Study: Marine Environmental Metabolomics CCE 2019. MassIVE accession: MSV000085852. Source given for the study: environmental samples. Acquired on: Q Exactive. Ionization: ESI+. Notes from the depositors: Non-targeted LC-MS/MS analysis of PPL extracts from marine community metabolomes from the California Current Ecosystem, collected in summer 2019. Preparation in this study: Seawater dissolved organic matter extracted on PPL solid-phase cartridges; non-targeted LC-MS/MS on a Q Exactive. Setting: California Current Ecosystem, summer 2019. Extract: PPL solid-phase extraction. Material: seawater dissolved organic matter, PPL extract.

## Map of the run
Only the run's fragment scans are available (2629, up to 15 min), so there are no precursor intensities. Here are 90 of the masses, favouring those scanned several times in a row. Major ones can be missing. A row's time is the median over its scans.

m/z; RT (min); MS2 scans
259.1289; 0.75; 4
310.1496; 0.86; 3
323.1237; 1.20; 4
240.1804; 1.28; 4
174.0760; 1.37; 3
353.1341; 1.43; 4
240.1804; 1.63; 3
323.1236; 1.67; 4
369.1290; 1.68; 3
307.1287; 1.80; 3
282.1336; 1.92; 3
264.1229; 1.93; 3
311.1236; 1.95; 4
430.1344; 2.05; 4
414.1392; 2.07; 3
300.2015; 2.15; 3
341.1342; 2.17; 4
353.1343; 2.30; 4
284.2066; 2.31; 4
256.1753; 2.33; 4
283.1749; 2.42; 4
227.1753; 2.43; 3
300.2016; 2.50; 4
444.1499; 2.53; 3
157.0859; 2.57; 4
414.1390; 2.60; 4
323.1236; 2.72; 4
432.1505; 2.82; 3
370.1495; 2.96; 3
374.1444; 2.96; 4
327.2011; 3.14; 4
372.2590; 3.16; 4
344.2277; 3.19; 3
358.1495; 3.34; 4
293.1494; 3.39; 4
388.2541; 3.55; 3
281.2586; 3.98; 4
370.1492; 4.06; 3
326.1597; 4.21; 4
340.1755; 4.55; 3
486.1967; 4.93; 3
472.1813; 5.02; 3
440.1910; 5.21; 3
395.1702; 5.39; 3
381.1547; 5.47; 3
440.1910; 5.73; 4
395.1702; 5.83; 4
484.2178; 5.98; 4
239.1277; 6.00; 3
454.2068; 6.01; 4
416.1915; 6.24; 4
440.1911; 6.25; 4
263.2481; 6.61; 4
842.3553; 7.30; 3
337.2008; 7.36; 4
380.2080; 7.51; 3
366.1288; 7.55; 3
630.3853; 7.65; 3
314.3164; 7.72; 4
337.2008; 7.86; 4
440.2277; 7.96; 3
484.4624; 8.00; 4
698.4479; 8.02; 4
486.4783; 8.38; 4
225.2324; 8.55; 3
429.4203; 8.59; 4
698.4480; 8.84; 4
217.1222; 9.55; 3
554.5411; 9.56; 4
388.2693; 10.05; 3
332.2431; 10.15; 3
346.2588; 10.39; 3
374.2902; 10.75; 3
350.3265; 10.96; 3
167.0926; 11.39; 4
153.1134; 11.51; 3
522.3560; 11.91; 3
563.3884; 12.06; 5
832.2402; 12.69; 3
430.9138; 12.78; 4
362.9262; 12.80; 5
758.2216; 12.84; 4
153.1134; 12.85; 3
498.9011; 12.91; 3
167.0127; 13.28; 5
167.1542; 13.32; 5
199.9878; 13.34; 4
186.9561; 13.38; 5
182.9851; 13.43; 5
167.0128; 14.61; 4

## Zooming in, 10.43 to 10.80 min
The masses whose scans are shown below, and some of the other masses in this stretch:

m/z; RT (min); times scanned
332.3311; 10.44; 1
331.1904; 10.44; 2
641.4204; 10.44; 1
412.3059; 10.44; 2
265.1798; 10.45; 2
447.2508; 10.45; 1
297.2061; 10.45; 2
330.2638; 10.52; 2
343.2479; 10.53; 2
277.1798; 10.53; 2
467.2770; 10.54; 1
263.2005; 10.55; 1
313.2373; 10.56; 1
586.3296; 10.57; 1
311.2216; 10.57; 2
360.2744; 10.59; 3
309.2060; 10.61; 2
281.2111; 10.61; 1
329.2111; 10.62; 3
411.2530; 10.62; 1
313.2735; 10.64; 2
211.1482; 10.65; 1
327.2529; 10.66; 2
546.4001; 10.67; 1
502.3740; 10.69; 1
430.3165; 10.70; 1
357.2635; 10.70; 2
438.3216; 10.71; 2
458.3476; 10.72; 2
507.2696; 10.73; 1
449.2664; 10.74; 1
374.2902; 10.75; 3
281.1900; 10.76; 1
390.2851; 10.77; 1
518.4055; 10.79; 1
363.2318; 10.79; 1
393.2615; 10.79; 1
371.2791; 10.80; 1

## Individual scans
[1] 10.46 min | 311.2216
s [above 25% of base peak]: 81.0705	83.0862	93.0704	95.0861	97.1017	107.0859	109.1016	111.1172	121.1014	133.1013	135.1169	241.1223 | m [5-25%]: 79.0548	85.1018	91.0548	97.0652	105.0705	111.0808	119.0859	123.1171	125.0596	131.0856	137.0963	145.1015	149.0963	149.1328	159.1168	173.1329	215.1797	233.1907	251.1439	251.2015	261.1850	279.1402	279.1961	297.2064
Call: Composition C18H31O4+; not identified further.
Possible structures for C18H30O4 [M+H]+ (probability):
- 0.14 C=C1C(=O)OC(CCCCCCCCCCC)C1C(=O)OC
- 0.05 methyl 2-[(3R,5R)-5-decyl-2-oxooxolan-3-yl]prop-2-enoate, C=C(C(=O)OC)C1CC(CCCCCCCCCC)OC1=O
- 0.81 something else
Peak formulas, by exact mass:
- m/z 297.2064 C17H29O4+
- m/z 279.1961 C17H27O3+
- m/z 261.1850 C17H25O2+
- m/z 251.2015 C16H27O2+
- m/z 233.1907 C16H25O+
- m/z 215.1797 C16H23+
- m/z 159.1168 C12H15+
- m/z 149.1328 C11H17+
- m/z 149.0963 C10H13O+
- m/z 145.1015 C11H13+
- m/z 137.0963 C9H13O+
- m/z 135.1169 C10H15+
- m/z 131.0856 C10H11+
- m/z 125.0596 C7H9O2+
- m/z 123.1171 C9H15+
- m/z 119.0859 C9H11+
- m/z 111.1172 C8H15+
- m/z 111.0808 C7H11O+
- m/z 109.1016 C8H13+
- m/z 107.0859 C8H11+
- m/z 105.0705 C8H9+
- m/z 97.1017 C7H13+
- m/z 97.0652 C6H9O+
- m/z 95.0861 C7H11+
- m/z 93.0704 C7H9+
- m/z 91.0548 C7H7+
- m/z 85.1018 C6H13+
- m/z 83.0862 C6H11+
- m/z 81.0705 C6H9+
- m/z 79.0548 C6H7+

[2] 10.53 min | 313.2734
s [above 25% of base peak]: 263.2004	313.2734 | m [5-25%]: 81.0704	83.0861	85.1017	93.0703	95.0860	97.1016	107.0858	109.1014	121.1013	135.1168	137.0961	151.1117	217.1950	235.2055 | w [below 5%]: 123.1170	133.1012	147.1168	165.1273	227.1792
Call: Composition C19H37O3+; not identified further. A better scan would help confirm this.

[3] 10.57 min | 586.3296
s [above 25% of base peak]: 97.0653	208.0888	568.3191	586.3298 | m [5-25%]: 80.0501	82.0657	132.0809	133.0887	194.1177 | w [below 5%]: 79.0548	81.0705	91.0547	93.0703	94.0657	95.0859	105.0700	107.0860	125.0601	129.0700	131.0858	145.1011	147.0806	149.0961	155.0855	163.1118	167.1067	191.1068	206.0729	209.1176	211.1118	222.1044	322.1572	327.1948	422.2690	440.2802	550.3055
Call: Fragments with one fitting formula: 149.0961 C10H13O+, 147.0806 C10H11O+, 132.0809 C9H10N+, 131.0858 C10H11+, 129.0700 C10H9+, 125.0601 C7H9O2+, 107.0860 C8H11+, 97.0653 C6H9O+, 95.0859 C7H11+, 94.0657 C6H8N+, 93.0703 C7H9+, 91.0547 C7H7+, 82.0657 C5H8N+, 81.0705 C6H9+, 80.0501 C5H6N+, 79.0548 C6H7+.

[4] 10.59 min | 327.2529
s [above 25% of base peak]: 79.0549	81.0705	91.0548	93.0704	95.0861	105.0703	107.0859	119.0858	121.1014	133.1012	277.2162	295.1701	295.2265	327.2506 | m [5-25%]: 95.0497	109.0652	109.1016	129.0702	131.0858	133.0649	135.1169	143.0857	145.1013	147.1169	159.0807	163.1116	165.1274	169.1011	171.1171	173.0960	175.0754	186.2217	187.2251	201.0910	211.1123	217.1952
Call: Likely formula C19H34O4 ([M+H]+, ion C19H35O4+). A better scan would help confirm this.
Peak formulas, by exact mass:
- m/z 327.2506 precursor
- m/z 277.2162 C18H29O2+
- m/z 217.1952 C16H25+
- m/z 173.0960 C12H13O+
- m/z 171.1171 C13H15+
- m/z 169.1011 C13H13+
- m/z 165.1274 C11H17O+
- m/z 163.1116 C11H15O+
- m/z 159.0807 C11H11O+
- m/z 147.1169 C11H15+
- m/z 145.1013 C11H13+
- m/z 143.0857 C11H11+
- m/z 135.1169 C10H15+
- m/z 133.0649 C9H9O+
- m/z 131.0858 C10H11+
- m/z 129.0702 C10H9+
- m/z 119.0858 C9H11+
- m/z 109.1016 C8H13+
- m/z 109.0652 C7H9O+
- m/z 107.0859 C8H11+
- m/z 105.0703 C8H9+
- m/z 95.0861 C7H11+
- m/z 95.0497 C6H7O+
- m/z 93.0704 C7H9+
- m/z 91.0548 C7H7+
- m/z 81.0705 C6H9+
- m/z 79.0549 C6H7+

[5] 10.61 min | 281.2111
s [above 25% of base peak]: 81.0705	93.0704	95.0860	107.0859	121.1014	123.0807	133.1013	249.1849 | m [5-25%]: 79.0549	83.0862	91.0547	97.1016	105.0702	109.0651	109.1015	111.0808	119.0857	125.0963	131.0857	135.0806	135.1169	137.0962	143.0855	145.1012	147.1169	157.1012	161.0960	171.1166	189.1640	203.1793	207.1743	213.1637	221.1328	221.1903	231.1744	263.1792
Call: A weak lead: FA 16:3;O methyl ester, C17H28O3, [M+H]+.
Peak formulas, by exact mass:
- m/z 249.1849 C16H25O2+
- m/z 231.1744 C16H23O+
- m/z 221.1903 C15H25O+
- m/z 213.1637 C16H21+
- m/z 207.1743 C14H23O+
- m/z 203.1793 C15H23+
- m/z 189.1640 C14H21+
- m/z 147.1169 C11H15+
- m/z 145.1012 C11H13+
- m/z 143.0855 C11H11+
- m/z 137.0962 C9H13O+
- m/z 135.1169 C10H15+
- m/z 135.0806 C9H11O+
- m/z 131.0857 C10H11+
- m/z 125.0963 C8H13O+
- m/z 123.0807 C8H11O+
- m/z 119.0857 C9H11+
- m/z 111.0808 C7H11O+
- m/z 109.1015 C8H13+
- m/z 109.0651 C7H9O+
- m/z 107.0859 C8H11+
- m/z 105.0702 C8H9+
- m/z 97.1016 C7H13+
- m/z 95.0860 C7H11+
- m/z 93.0704 C7H9+
- m/z 91.0547 C7H7+
- m/z 83.0862 C6H11+
- m/z 81.0705 C6H9+
- m/z 79.0549 C6H7+

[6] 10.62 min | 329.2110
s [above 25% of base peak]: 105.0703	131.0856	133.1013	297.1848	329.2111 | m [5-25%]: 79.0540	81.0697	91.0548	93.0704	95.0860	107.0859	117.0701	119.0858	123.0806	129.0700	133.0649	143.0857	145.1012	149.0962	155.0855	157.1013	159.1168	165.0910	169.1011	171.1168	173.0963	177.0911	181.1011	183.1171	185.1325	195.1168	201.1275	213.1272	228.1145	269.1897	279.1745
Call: Composition C21H29O3+; not identified further.
Peak formulas, by exact mass:
- m/z 329.2111 precursor
- m/z 279.1745 C20H23O+
- m/z 228.1145 C15H16O2+•
- m/z 213.1272 C15H17O+
- m/z 201.1275 C14H17O+
- m/z 195.1168 C15H15+
- m/z 185.1325 C14H17+
- m/z 183.1171 C14H15+
- m/z 181.1011 C14H13+
- m/z 177.0911 C11H13O2+
- m/z 173.0963 C12H13O+
- m/z 171.1168 C13H15+
- m/z 169.1011 C13H13+
- m/z 165.0910 C10H13O2+
- m/z 159.1168 C12H15+
- m/z 157.1013 C12H13+
- m/z 155.0855 C12H11+
- m/z 149.0962 C10H13O+
- m/z 145.1012 C11H13+
- m/z 143.0857 C11H11+
- m/z 133.0649 C9H9O+
- m/z 131.0856 C10H11+
- m/z 129.0700 C10H9+
- m/z 123.0806 C8H11O+
- m/z 119.0858 C9H11+
- m/z 117.0701 C9H9+
- m/z 107.0859 C8H11+
- m/z 105.0703 C8H9+
- m/z 95.0860 C7H11+
- m/z 93.0704 C7H9+
- m/z 91.0548 C7H7+
- m/z 81.0697 C6H9+
- m/z 79.0540 C6H7+

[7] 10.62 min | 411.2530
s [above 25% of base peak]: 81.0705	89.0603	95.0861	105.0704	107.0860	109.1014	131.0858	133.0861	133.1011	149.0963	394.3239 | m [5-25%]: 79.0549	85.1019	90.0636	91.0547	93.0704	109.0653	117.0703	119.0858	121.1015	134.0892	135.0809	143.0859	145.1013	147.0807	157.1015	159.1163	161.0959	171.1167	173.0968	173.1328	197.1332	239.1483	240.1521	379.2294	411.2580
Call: Composition C26H35O4+; not identified further. A better scan would help confirm this.
Peak formulas, by exact mass:
- m/z 411.2580 precursor
- m/z 240.1521 C17H20O+•
- m/z 197.1332 C15H17+
- m/z 173.1328 C13H17+
- m/z 173.0968 C12H13O+
- m/z 171.1167 C13H15+
- m/z 161.0959 C11H13O+
- m/z 157.1015 C12H13+
- m/z 149.0963 C10H13O+
- m/z 147.0807 C10H11O+
- m/z 145.1013 C11H13+
- m/z 143.0859 C11H11+
- m/z 135.0809 C9H11O+
- m/z 131.0858 C10H11+
- m/z 119.0858 C9H11+
- m/z 117.0703 C9H9+
- m/z 109.1014 C8H13+
- m/z 109.0653 C7H9O+
- m/z 107.0860 C8H11+
- m/z 105.0704 C8H9+
- m/z 95.0861 C7H11+
- m/z 93.0704 C7H9+
- m/z 91.0547 C7H7+
- m/z 85.1019 C6H13+
- m/z 81.0705 C6H9+
- m/z 79.0549 C6H7+

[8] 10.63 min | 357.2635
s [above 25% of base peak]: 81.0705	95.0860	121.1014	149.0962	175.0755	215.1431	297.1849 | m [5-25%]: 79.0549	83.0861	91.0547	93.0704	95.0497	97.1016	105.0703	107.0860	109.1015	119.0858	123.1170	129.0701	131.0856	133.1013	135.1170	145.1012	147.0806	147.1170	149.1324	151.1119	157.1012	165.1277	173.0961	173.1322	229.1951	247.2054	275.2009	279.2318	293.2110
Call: Tentative composition C20H37O5+.
Peak formulas, by exact mass:
- m/z 293.2110 C18H29O3+
- m/z 279.2318 C18H31O2+
- m/z 275.2009 C18H27O2+
- m/z 247.2054 C17H27O+
- m/z 229.1951 C17H25+
- m/z 175.0755 C11H11O2+
- m/z 173.1322 C13H17+
- m/z 173.0961 C12H13O+
- m/z 165.1277 C11H17O+
- m/z 157.1012 C12H13+
- m/z 151.1119 C10H15O+
- m/z 149.1324 C11H17+
- m/z 149.0962 C10H13O+
- m/z 147.1170 C11H15+
- m/z 147.0806 C10H11O+
- m/z 145.1012 C11H13+
- m/z 135.1170 C10H15+
- m/z 131.0856 C10H11+
- m/z 129.0701 C10H9+
- m/z 123.1170 C9H15+
- m/z 119.0858 C9H11+
- m/z 109.1015 C8H13+
- m/z 107.0860 C8H11+
- m/z 105.0703 C8H9+
- m/z 97.1016 C7H13+
- m/z 95.0860 C7H11+
- m/z 95.0497 C6H7O+
- m/z 93.0704 C7H9+
- m/z 91.0547 C7H7+
- m/z 83.0861 C6H11+
- m/z 81.0705 C6H9+
- m/z 79.0549 C6H7+

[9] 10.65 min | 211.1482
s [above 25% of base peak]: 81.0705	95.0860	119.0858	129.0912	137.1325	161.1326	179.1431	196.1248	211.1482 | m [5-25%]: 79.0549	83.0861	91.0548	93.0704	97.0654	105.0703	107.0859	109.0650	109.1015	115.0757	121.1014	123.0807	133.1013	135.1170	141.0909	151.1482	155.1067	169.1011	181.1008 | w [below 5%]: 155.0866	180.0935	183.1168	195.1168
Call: Tentative composition C16H19+.
Peak formulas, by exact mass:
- m/z 211.1482 precursor
- m/z 196.1248 C15H16+•
- m/z 195.1168 C15H15+
- m/z 183.1168 C14H15+
- m/z 181.1008 C14H13+
- m/z 169.1011 C13H13+
- m/z 161.1326 C12H17+
- m/z 155.0866 C12H11+
- m/z 135.1170 C10H15+
- m/z 119.0858 C9H11+
- m/z 109.1015 C8H13+
- m/z 107.0859 C8H11+
- m/z 105.0703 C8H9+
- m/z 95.0860 C7H11+
- m/z 93.0704 C7H9+
- m/z 91.0548 C7H7+
- m/z 83.0861 C6H11+
- m/z 81.0705 C6H9+
- m/z 79.0549 C6H7+

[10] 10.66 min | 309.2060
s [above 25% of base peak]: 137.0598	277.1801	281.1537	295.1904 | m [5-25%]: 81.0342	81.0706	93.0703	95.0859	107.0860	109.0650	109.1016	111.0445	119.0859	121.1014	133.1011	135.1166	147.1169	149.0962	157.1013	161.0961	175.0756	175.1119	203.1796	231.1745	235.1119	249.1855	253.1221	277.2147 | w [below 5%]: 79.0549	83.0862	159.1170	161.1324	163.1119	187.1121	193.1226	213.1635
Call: Likely formula C18H28O4 ([M+H]+, ion C18H29O4+).
Peak formulas, by exact mass:
- m/z 295.1904 C17H27O4+
- m/z 277.1801 C17H25O3+
- m/z 249.1855 C16H25O2+
- m/z 231.1745 C16H23O+
- m/z 213.1635 C16H21+
- m/z 203.1796 C15H23+
- m/z 193.1226 C12H17O2+
- m/z 175.1119 C12H15O+
- m/z 163.1119 C11H15O+
- m/z 161.1324 C12H17+
- m/z 161.0961 C11H13O+
- m/z 159.1170 C12H15+
- m/z 157.1013 C12H13+
- m/z 149.0962 C10H13O+
- m/z 147.1169 C11H15+
- m/z 137.0598 C8H9O2+
- m/z 135.1166 C10H15+
- m/z 119.0859 C9H11+
- m/z 111.0445 C6H7O2+
- m/z 109.1016 C8H13+
- m/z 109.0650 C7H9O+
- m/z 107.0860 C8H11+
- m/z 95.0859 C7H11+
- m/z 93.0703 C7H9+
- m/z 83.0862 C6H11+
- m/z 81.0706 C6H9+
- m/z 81.0342 C5H5O+
- m/z 79.0549 C6H7+

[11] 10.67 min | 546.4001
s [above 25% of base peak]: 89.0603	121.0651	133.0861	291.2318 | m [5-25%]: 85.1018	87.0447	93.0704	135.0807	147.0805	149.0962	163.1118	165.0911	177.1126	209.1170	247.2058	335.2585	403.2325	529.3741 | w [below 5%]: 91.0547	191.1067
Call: Tentatively CCCCCCCCCc1ccc(OCCOCCOCCOCCOCCOCCOCCO)cc1 or a related isomer (C29H52O8, [M+NH4]+).
Possible structures for C29H52O8 [M+NH4]+ (probability):
- 0.22 CCCCCCCCCc1ccc(OCCOCCOCCOCCOCCOCCOCCO)cc1
- 0.18 CCCCCCC(C)(C)c1ccc(OCCOCCOCCOCCOCCOCCOCCO)cc1
- 0.60 something else
Peak formulas, by exact mass:
- m/z 529.3741 C29H53O8+
- m/z 291.2318 C19H31O2+
- m/z 247.2058 C17H27O+
- m/z 209.1170 C12H17O3+
- m/z 191.1067 C12H15O2+
- m/z 165.0911 C10H13O2+
- m/z 163.1118 C11H15O+
- m/z 149.0962 C10H13O+
- m/z 147.0805 C10H11O+
- m/z 135.0807 C9H11O+
- m/z 121.0651 C8H9O+
- m/z 93.0704 C7H9+
- m/z 91.0547 C7H7+
- m/z 87.0447 C4H7O2+
- m/z 85.1018 C6H13+

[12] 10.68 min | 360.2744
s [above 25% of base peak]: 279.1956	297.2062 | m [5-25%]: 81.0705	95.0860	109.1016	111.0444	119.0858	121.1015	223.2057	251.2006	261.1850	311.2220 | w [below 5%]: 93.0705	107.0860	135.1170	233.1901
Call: Likely formula C19H34O5 ([M+NH4]+, ion C19H38NO5+).
Peak formulas, by exact mass:
- m/z 311.2220 C18H31O4+
- m/z 297.2062 C17H29O4+
- m/z 279.1956 C17H27O3+
- m/z 261.1850 C17H25O2+
- m/z 251.2006 C16H27O2+
- m/z 233.1901 C16H25O+
- m/z 223.2057 C15H27O+
- m/z 135.1170 C10H15+
- m/z 119.0858 C9H11+
- m/z 111.0444 C6H7O2+
- m/z 109.1016 C8H13+
- m/z 107.0860 C8H11+
- m/z 95.0860 C7H11+
- m/z 93.0705 C7H9+
- m/z 81.0705 C6H9+

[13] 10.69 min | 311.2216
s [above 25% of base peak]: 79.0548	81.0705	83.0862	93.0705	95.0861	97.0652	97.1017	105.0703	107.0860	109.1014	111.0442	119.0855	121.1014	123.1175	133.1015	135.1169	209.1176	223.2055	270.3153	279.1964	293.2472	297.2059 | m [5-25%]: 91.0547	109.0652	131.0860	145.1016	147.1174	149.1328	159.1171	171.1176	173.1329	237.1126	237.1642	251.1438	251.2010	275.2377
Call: Composition C18H31O4+; not identified further.
Possible structures for C18H30O4 [M+H]+ (probability):
- 0.43 Sterebin A, CC(=O)C=CC1C(C)(O)C(O)C(O)C2C(C)(C)CCCC21C
- 0.57 something else
Peak formulas, by exact mass:
- m/z 279.1964 C17H27O3+
- m/z 251.2010 C16H27O2+
- m/z 223.2055 C15H27O+
- m/z 209.1176 C12H17O3+
- m/z 171.1176 C13H15+
- m/z 159.1171 C12H15+
- m/z 149.1328 C11H17+
- m/z 147.1174 C11H15+
- m/z 145.1016 C11H13+
- m/z 135.1169 C10H15+
- m/z 131.0860 C10H11+
- m/z 123.1175 C9H15+
- m/z 119.0855 C9H11+
- m/z 111.0442 C6H7O2+
- m/z 109.1014 C8H13+
- m/z 109.0652 C7H9O+
- m/z 107.0860 C8H11+
- m/z 105.0703 C8H9+
- m/z 97.1017 C7H13+
- m/z 97.0652 C6H9O+
- m/z 95.0861 C7H11+
- m/z 93.0705 C7H9+
- m/z 91.0547 C7H7+
- m/z 83.0862 C6H11+
- m/z 81.0705 C6H9+
- m/z 79.0548 C6H7+

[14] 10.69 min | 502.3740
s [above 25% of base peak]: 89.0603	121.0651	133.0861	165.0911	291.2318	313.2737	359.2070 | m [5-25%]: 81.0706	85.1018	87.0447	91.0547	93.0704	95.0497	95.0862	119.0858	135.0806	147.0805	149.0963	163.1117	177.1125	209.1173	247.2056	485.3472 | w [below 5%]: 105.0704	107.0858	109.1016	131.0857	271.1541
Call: Likely formula C27H48O7 ([M+NH4]+, ion C27H52NO7+).
Possible structures for C27H48O7 [M+NH4]+ (probability):
- 0.21 CCCCCCC(C)(C)c1ccc(OCCOCCOCCOCCOCCOCCO)cc1
- 0.14 CCCCCCCCCc1ccc(OCCOCCOCCOCCOCCOCCO)cc1
- 0.65 something else
Peak formulas, by exact mass:
- m/z 359.2070 C18H31O7+
- m/z 271.1541 C14H23O5+
- m/z 247.2056 C17H27O+
- m/z 209.1173 C12H17O3+
- m/z 165.0911 C10H13O2+
- m/z 163.1117 C11H15O+
- m/z 149.0963 C10H13O+
- m/z 147.0805 C10H11O+
- m/z 135.0806 C9H11O+
- m/z 131.0857 C10H11+
- m/z 121.0651 C8H9O+
- m/z 119.0858 C9H11+
- m/z 109.1016 C8H13+
- m/z 107.0858 C8H11+
- m/z 105.0704 C8H9+
- m/z 95.0862 C7H11+
- m/z 95.0497 C6H7O+
- m/z 93.0704 C7H9+
- m/z 91.0547 C7H7+
- m/z 87.0447 C4H7O2+
- m/z 85.1018 C6H13+
- m/z 81.0706 C6H9+

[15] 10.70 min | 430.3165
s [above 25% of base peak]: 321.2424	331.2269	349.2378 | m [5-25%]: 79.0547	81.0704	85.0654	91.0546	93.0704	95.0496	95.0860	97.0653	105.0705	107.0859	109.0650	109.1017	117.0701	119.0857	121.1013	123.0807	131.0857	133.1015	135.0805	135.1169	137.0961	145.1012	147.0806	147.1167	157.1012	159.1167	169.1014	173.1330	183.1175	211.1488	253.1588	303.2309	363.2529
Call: Likely formula C23H40O6 ([M+NH4]+, ion C23H44NO6+).
Peak formulas, by exact mass:
- m/z 349.2378 C21H33O4+
- m/z 331.2269 C21H31O3+
- m/z 321.2424 C20H33O3+
- m/z 211.1488 C16H19+
- m/z 183.1175 C14H15+
- m/z 173.1330 C13H17+
- m/z 169.1014 C13H13+
- m/z 159.1167 C12H15+
- m/z 157.1012 C12H13+
- m/z 147.1167 C11H15+
- m/z 147.0806 C10H11O+
- m/z 145.1012 C11H13+
- m/z 137.0961 C9H13O+
- m/z 135.1169 C10H15+
- m/z 135.0805 C9H11O+
- m/z 131.0857 C10H11+
- m/z 123.0807 C8H11O+
- m/z 119.0857 C9H11+
- m/z 117.0701 C9H9+
- m/z 109.1017 C8H13+
- m/z 109.0650 C7H9O+
- m/z 107.0859 C8H11+
- m/z 105.0705 C8H9+
- m/z 97.0653 C6H9O+
- m/z 95.0860 C7H11+
- m/z 95.0496 C6H7O+
- m/z 93.0704 C7H9+
- m/z 91.0546 C7H7+
- m/z 85.0654 C5H9O+
- m/z 81.0704 C6H9+
- m/z 79.0547 C6H7+

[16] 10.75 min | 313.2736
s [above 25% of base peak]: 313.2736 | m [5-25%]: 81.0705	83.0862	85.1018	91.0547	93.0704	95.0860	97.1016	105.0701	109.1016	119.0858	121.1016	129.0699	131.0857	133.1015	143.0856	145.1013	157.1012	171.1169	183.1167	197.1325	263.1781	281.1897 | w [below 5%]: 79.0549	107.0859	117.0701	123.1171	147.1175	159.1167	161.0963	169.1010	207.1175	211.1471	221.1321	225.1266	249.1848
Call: Likely the lipid MG 16:0 (C19H38O4, [M+H-H2O]+).
Peak formulas, by exact mass:
- m/z 313.2736 precursor
- m/z 159.1167 C12H15+
- m/z 147.1175 C11H15+
- m/z 145.1013 C11H13+
- m/z 131.0857 C10H11+
- m/z 123.1171 C9H15+
- m/z 119.0858 C9H11+
- m/z 117.0701 C9H9+
- m/z 109.1016 C8H13+
- m/z 107.0859 C8H11+
- m/z 105.0701 C8H9+
- m/z 97.1016 C7H13+
- m/z 95.0860 C7H11+
- m/z 93.0704 C7H9+
- m/z 91.0547 C7H7+
- m/z 85.1018 C6H13+
- m/z 83.0862 C6H11+
- m/z 81.0705 C6H9+
- m/z 79.0549 C6H7+

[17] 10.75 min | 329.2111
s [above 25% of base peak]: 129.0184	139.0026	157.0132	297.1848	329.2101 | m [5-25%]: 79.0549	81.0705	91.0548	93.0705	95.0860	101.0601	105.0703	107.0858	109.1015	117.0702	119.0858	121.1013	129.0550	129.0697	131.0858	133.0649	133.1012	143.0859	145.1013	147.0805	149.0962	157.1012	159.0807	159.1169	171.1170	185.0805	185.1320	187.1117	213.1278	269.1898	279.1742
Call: Likely formula C21H28O3 ([M+H]+, ion C21H29O3+).

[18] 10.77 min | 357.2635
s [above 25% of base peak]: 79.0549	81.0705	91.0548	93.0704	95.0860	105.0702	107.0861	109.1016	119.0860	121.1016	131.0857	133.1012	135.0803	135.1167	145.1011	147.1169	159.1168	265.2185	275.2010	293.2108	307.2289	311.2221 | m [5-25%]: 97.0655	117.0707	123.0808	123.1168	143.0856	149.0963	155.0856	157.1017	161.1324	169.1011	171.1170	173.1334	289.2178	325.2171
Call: Likely formula C20H36O5 ([M+H]+, ion C20H37O5+).
Peak formulas, by exact mass:
- m/z 311.2221 C18H31O4+
- m/z 289.2178 C19H29O2+
- m/z 275.2010 C18H27O2+
- m/z 173.1334 C13H17+
- m/z 171.1170 C13H15+
- m/z 169.1011 C13H13+
- m/z 161.1324 C12H17+
- m/z 159.1168 C12H15+
- m/z 157.1017 C12H13+
- m/z 155.0856 C12H11+
- m/z 149.0963 C10H13O+
- m/z 147.1169 C11H15+
- m/z 145.1011 C11H13+
- m/z 143.0856 C11H11+
- m/z 135.1167 C10H15+
- m/z 135.0803 C9H11O+
- m/z 131.0857 C10H11+
- m/z 123.1168 C9H15+
- m/z 123.0808 C8H11O+
- m/z 119.0860 C9H11+
- m/z 117.0707 C9H9+
- m/z 109.1016 C8H13+
- m/z 107.0861 C8H11+
- m/z 105.0702 C8H9+
- m/z 97.0655 C6H9O+
- m/z 95.0860 C7H11+
- m/z 93.0704 C7H9+
- m/z 91.0548 C7H7+
- m/z 81.0705 C6H9+
- m/z 79.0549 C6H7+

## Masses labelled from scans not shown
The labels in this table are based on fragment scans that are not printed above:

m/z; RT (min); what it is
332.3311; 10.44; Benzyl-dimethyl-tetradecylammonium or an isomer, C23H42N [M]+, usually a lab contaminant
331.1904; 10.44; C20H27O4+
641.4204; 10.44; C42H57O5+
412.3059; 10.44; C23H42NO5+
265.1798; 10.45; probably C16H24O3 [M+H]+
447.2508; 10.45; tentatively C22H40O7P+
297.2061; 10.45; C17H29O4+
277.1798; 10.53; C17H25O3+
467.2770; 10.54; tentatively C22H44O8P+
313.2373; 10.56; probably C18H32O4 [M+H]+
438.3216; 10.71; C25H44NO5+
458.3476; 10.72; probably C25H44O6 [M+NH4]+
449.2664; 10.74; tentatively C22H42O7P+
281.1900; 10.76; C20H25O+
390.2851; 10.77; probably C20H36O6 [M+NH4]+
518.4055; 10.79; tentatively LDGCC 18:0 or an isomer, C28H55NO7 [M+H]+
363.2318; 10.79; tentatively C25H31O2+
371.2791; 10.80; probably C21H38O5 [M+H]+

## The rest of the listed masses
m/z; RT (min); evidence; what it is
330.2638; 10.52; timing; probably [M+NH4]+ of the molecule that gives 313.2373 (C18H32O4)
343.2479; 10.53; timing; probably [M+H]+ of the molecule that gives 360.2744 (C19H34O5)
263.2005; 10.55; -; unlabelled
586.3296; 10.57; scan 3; unlabelled
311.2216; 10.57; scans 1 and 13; C18H31O4+
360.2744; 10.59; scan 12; probably C19H34O5 [M+NH4]+
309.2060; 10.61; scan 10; probably C18H28O4 [M+H]+
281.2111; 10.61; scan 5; tentatively FA 16:3;O methyl ester, C17H28O3 [M+H]+
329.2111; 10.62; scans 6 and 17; probably C21H28O3 [M+H]+
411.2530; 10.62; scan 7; probably C26H35O4+
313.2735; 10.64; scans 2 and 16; likely MG 16:0, C19H38O4 [M+H-H2O]+
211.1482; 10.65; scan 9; tentatively C16H19+
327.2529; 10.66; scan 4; probably C19H34O4 [M+H]+
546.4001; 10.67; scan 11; tentatively CCCCCCCCCc1ccc(OCCOCCOCCOCCOCCOCCOCCO)cc1 or an isomer, C29H52O8 [M+NH4]+, usually a lab contaminant
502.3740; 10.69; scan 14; probably C27H48O7 [M+NH4]+
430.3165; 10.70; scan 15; probably C23H40O6 [M+NH4]+
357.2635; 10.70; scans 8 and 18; probably C20H36O5 [M+H]+
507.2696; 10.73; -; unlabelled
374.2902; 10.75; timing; probably [M+NH4]+ of the molecule that gives 357.2635 (C20H36O5)
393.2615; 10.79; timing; probably [M+Na]+ of the molecule that gives 371.2791 (C21H38O5)

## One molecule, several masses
- At 10.56 min, 2 masses probably come from one molecule, C18H32O4: 313.2373 [M+H]+ and 330.2638 [M+NH4]+.
- At 10.59 min, 2 masses probably come from one molecule, C19H34O5: 360.2744 [M+NH4]+ and 343.2479 [M+H]+.
- At 10.70 min, 2 masses probably come from one molecule, C20H36O5: 357.2635 [M+H]+ and 374.2902 [M+NH4]+.
- At 10.80 min, 2 masses probably come from one molecule, C21H38O5: 371.2791 [M+H]+ and 393.2615 [M+Na]+.